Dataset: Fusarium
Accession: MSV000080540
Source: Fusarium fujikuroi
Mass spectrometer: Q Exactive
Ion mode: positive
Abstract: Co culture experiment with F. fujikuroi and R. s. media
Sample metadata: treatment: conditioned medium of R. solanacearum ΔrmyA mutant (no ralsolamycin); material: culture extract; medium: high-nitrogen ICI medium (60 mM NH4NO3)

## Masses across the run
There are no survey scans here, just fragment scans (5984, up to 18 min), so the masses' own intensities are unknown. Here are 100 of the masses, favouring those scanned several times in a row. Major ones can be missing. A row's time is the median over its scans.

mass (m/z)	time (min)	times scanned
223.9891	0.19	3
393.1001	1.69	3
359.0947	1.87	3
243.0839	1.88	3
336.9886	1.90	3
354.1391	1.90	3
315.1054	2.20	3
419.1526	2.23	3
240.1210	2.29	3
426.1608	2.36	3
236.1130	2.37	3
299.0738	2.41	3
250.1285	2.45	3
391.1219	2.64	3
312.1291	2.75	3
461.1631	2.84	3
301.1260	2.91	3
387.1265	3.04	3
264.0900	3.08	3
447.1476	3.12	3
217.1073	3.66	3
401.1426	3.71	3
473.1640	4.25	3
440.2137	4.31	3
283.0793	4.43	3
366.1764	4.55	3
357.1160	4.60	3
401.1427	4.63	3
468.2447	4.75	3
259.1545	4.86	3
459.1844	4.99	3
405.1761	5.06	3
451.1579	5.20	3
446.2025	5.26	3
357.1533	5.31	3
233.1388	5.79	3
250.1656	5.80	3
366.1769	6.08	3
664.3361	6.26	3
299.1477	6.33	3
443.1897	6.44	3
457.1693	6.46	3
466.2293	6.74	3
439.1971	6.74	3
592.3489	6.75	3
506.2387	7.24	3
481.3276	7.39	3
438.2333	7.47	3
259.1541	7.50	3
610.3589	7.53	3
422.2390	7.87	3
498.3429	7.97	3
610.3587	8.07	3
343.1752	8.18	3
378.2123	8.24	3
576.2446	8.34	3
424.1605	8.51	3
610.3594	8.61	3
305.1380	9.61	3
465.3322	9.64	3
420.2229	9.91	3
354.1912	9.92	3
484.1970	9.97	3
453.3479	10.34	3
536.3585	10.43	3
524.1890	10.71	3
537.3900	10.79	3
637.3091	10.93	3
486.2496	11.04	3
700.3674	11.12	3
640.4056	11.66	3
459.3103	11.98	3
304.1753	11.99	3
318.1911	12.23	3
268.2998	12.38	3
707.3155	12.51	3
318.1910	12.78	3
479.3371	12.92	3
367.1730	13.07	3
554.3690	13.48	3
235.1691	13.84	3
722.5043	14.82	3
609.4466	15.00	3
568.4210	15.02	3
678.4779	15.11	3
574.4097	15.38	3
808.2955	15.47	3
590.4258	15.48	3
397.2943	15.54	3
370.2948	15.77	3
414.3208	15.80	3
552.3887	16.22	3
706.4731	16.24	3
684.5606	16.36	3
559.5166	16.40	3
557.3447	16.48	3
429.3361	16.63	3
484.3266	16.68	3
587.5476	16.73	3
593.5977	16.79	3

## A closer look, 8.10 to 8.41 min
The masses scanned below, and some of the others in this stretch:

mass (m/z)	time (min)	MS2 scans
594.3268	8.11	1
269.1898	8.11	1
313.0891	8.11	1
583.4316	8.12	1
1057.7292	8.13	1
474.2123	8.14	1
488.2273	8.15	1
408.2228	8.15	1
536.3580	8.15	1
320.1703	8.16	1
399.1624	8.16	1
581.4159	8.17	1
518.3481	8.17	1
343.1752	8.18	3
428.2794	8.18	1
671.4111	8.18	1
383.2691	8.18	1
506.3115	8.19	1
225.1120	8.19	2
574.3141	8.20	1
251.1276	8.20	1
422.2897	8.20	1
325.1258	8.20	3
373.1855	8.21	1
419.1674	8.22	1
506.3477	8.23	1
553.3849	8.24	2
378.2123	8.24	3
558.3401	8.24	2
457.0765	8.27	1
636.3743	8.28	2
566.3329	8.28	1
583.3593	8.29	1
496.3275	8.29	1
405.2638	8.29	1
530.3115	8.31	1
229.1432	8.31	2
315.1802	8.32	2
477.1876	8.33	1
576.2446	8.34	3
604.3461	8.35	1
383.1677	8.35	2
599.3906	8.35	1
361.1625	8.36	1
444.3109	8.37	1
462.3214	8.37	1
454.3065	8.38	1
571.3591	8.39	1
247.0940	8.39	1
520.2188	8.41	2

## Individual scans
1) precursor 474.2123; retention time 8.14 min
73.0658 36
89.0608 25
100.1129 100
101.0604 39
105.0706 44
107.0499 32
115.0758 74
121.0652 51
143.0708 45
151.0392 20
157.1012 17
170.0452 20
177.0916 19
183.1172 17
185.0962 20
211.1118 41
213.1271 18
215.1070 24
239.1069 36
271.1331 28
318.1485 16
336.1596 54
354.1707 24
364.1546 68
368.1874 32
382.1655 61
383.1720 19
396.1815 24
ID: Likely formula C25H31NO8 ([M+H]+, ion C25H32NO8+). Estimated probability 0.86.

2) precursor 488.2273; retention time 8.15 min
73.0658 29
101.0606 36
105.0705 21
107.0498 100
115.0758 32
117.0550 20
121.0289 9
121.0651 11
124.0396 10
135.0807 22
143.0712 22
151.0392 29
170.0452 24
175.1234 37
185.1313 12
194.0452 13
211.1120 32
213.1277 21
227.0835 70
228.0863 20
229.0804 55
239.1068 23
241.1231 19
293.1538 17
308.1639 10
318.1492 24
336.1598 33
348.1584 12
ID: Fragments with one fitting formula: 117.0550 C5H9O3+, 105.0705 C8H9+, 101.0606 C5H9O2+, 73.0658 C4H9O+.

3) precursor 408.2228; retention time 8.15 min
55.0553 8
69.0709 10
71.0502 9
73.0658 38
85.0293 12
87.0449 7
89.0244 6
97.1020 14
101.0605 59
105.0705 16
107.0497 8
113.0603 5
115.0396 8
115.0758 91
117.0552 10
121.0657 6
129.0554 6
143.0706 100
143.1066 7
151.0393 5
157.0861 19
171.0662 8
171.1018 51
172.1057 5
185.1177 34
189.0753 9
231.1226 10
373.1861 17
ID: Likely formula C18H30O9 ([M+NH4]+, ion C18H34NO9+). Estimated probability 0.87.

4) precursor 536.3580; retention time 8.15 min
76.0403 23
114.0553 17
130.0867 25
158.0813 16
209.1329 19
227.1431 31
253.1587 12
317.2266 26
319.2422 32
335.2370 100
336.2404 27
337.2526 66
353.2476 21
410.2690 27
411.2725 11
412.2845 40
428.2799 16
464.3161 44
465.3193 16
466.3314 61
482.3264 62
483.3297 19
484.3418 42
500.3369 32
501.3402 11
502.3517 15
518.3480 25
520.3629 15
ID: Likely formula C30H49NO7 ([M+H]+, ion C30H50NO7+). Estimated probability 0.72. Likely class: Steroids and steroid derivatives.

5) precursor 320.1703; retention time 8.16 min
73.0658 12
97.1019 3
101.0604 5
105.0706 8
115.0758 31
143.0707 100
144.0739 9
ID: Likely formula C14H22O7 ([M+NH4]+, ion C14H26NO7+). Estimated probability 0.85.

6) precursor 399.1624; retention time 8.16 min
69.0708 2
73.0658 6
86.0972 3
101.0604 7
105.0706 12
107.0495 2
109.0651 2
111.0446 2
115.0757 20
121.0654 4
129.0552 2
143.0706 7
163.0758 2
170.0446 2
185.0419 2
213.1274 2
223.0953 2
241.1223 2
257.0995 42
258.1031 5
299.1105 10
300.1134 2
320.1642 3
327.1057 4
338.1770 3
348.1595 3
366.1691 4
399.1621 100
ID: Fragments with one fitting formula: 105.0706 C8H9+, 101.0604 C5H9O2+, 86.0972 C5H12N+, 73.0658 C4H9O+.

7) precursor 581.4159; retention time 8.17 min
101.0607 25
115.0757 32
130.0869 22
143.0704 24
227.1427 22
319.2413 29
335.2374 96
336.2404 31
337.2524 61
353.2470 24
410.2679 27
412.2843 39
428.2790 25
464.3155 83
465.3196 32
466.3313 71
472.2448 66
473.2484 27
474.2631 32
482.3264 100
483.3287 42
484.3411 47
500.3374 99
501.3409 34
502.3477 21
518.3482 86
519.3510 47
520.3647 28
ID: Best ion formula, uncertain: C32H57N2O7+. Estimated probability 0.56.

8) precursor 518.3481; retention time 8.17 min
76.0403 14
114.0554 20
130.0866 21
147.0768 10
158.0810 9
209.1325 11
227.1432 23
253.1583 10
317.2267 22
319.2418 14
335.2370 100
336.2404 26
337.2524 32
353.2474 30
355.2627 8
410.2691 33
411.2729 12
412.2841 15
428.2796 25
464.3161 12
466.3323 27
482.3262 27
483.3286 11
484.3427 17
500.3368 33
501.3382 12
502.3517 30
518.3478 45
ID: Comes out with scan 4, and together they fit one molecule, C30H49NO7, as [M+H]+ there and [M+H-H2O]+ here. The ion is then C30H48NO6+.

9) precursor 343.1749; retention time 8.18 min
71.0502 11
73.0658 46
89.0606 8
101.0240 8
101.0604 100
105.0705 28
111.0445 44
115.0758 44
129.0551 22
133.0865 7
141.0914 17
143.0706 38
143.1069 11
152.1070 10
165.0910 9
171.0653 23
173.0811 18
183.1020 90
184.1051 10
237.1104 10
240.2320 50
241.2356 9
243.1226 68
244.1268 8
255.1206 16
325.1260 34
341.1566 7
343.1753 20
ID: Tentative formulas, best first: C17H27O7+ 0.51. The first would be C17H26O7 as [M+H]+. Fragments with one fitting formula: 105.0705 C8H9+, 101.0604 C5H9O2+, 89.0606 C4H9O2+, 73.0658 C4H9O+, 71.0502 C4H7O+.

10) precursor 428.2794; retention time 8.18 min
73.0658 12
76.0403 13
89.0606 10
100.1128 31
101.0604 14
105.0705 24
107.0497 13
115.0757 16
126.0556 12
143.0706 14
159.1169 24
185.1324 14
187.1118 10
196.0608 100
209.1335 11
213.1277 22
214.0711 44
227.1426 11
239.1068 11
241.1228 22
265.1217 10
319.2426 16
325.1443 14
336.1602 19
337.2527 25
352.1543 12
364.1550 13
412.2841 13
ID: Best ion formula, uncertain: C26H38NO4+. Another ion of the same compound would help confirm this. Estimated probability 0.90.

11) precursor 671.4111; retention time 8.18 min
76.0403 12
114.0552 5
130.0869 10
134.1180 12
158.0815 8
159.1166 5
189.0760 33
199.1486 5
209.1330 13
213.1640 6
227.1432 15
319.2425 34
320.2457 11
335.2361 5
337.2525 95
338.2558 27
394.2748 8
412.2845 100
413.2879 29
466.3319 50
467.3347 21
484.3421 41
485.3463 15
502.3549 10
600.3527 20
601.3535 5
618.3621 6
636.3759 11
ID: Best ion formula, uncertain: C34H59N2O11+. Another ion of the same compound would help confirm this. Estimated probability 0.83.

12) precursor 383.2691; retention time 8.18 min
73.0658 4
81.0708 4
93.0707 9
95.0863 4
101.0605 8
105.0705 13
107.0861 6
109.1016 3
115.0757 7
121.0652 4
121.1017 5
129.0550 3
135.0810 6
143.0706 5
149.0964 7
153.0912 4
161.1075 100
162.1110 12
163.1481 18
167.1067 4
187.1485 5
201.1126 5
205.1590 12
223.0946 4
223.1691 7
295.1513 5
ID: Tentative formulas, best first: C24H35N2O2+ 0.50. Fragments with one fitting formula: 163.1481 C12H19+, 161.1075 C10H13N2+, 105.0705 C8H9+, 101.0605 C5H9O2+, 93.0707 C7H9+.

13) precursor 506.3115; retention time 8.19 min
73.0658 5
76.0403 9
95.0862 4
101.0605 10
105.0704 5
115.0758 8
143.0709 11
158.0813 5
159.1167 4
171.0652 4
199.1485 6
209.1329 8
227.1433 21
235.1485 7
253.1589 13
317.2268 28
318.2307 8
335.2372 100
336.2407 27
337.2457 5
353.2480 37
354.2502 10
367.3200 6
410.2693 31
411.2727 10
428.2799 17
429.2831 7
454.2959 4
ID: Likely formula C28H43NO7 ([M+H]+, ion C28H44NO7+).

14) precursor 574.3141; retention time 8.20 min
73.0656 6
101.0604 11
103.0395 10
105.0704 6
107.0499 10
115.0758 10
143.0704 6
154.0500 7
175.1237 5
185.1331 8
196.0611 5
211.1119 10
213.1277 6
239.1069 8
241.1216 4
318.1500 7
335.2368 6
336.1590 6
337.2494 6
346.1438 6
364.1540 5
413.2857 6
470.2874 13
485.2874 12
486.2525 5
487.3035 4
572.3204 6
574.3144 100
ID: Comes out with scan 4, and together they fit one molecule, C30H49NO7, as [M+H]+ there and [M+K]+ here. The ion is then C30H49KNO7+.

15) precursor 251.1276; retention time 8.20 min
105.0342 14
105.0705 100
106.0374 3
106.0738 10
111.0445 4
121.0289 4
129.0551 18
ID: Likely formula C14H18O4 ([M+H]+, ion C14H19O4+). Estimated probability 0.99.
Ranked candidates for C14H18O4 [M+H]+:
  10% 6-oxo-6-(2-phenylethoxy)hexanoic acid, O=C(O)CCCCC(=O)OCCc1ccccc1 (in silico)
  6% phenethyl 5-hydroxy-4-oxohexanoate, CC(O)C(=O)CCC(=O)OCCc1ccccc1
  84% other

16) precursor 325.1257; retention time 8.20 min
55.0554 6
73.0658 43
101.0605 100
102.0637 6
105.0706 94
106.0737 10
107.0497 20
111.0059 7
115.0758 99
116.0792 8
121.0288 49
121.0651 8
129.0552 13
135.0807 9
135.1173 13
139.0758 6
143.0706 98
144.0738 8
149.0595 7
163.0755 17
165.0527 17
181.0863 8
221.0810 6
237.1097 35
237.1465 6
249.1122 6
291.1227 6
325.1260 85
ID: Likely formula C14H22O7 ([M+Na]+, ion C14H22NaO7+). Estimated probability 0.90.

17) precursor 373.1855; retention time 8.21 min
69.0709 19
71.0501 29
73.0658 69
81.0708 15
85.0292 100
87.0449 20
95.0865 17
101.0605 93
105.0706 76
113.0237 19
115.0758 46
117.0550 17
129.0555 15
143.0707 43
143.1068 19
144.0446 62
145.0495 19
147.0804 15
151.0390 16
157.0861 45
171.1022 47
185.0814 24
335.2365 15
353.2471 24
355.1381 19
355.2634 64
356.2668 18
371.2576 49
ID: Best ion formula, uncertain: C18H29O8+. The call may need more than this one scan. Estimated probability 0.58.

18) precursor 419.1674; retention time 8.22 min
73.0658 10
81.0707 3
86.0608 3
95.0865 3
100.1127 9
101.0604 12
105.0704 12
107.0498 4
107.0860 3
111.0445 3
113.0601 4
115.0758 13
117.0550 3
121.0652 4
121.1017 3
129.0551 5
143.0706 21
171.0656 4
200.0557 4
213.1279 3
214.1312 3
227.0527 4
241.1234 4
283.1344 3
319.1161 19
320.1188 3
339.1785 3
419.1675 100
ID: Best ion formula, uncertain: C20H28NaO8+. Estimated probability 0.78.

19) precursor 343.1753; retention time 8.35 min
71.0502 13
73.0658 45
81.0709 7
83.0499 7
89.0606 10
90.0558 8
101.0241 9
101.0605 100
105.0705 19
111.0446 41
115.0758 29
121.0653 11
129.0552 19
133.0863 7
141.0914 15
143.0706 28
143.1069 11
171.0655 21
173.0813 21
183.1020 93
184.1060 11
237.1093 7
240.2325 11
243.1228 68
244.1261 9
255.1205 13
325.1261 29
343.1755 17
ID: Tentative formulas, best first: C17H27O7+ 0.66. The first would be C17H26O7 as [M+H]+. Fragments with one fitting formula: 105.0705 C8H9+, 101.0605 C5H9O2+, 89.0606 C4H9O2+, 73.0658 C4H9O+, 71.0502 C4H7O+.

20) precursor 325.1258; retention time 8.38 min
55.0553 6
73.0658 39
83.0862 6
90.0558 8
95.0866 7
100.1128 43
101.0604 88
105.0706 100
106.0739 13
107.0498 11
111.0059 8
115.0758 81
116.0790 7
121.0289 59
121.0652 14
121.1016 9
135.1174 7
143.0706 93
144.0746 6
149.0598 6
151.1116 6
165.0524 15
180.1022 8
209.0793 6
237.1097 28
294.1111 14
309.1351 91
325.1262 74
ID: Likely formula C14H22O7 ([M+Na]+, ion C14H22NaO7+). Estimated probability 0.88.

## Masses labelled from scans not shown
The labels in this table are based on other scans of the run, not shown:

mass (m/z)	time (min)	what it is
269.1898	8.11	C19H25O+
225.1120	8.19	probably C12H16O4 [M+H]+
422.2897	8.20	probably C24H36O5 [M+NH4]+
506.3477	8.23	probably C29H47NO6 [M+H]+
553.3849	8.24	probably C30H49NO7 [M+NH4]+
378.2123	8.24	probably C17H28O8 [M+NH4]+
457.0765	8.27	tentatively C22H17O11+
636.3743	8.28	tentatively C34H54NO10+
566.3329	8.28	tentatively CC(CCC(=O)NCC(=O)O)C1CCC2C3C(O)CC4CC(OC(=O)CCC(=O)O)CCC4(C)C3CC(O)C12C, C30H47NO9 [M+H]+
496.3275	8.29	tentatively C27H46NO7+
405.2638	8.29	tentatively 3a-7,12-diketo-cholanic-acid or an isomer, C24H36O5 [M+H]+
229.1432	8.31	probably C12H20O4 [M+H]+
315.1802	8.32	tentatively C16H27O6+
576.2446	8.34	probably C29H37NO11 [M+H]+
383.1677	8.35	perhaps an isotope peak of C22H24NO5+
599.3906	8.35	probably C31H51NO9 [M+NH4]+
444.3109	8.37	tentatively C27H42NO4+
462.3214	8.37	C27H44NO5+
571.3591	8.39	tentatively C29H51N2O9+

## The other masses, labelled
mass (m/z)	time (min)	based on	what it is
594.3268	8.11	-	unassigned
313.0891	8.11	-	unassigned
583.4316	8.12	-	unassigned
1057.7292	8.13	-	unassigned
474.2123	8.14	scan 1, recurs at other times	probably C25H31NO8 [M+H]+ (perhaps background, or a peak's tail)
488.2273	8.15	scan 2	unassigned
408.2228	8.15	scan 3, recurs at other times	probably C18H30O9 [M+NH4]+ (perhaps background, or a peak's tail)
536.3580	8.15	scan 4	probably C30H49NO7 [M+H]+
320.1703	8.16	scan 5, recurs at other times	probably C14H22O7 [M+NH4]+ (perhaps background, or a peak's tail)
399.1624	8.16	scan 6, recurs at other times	unassigned (perhaps background, or a peak's tail)
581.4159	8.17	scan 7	tentatively C32H57N2O7+
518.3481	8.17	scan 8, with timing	probably [M+H-H2O]+ of the molecule that gives 536.3580 (C30H49NO7)
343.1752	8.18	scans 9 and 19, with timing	probably [M+H-H2O]+ of the molecule that gives 378.2123 (C17H28O8)
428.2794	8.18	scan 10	tentatively C26H38NO4+
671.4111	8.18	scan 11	tentatively C34H59N2O11+
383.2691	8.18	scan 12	unassigned
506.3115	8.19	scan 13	probably C28H43NO7 [M+H]+
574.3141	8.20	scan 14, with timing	probably [M+K]+ of the molecule that gives 536.3580 (C30H49NO7)
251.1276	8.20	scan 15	probably C14H18O4 [M+H]+
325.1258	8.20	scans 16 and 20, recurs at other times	probably C14H22O7 [M+Na]+ (perhaps background, or a peak's tail)
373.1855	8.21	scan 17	tentatively C18H29O8+
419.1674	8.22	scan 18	tentatively C20H28NaO8+
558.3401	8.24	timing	probably [M+Na]+ of the molecule that gives 553.3849 (C30H49NO7)
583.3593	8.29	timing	probably [M+NH4]+ of the molecule that gives 566.3329 (C30H47NO9)
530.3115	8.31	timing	probably [M+H-2H2O]+ of the molecule that gives 566.3329 (C30H47NO9)
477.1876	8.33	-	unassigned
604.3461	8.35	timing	probably [M+Na]+ of the molecule that gives 599.3906 (C31H51NO9)
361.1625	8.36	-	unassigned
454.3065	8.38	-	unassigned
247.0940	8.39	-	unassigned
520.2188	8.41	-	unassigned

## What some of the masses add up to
- At 8.15 min, 3 masses probably come from one molecule, C30H49NO7: 536.3580 [M+H]+, 574.3141 [M+K]+ and 518.3481 [M+H-H2O]+.
- At 8.24 min, 2 masses probably come from one molecule, C30H49NO7: 553.3849 [M+NH4]+ and 558.3401 [M+Na]+.
- At 8.24 min, 2 masses probably come from one molecule, C17H28O8: 378.2123 [M+NH4]+ and 343.1752 [M+H-H2O]+.
- At 8.28 min, 3 masses probably come from one molecule, tentatively CC(CCC(=O)NCC(=O)O)C1CCC2C3C(O)CC4CC(OC(=O)CCC(=O)O)CCC4(C)C3CC(O)C12C (C30H47NO9): 566.3329 [M+H]+, 583.3593 [M+NH4]+ and 530.3115 [M+H-2H2O]+.
- At 8.35 min, 2 masses probably come from one molecule, C31H51NO9: 599.3906 [M+NH4]+ and 604.3461 [M+Na]+.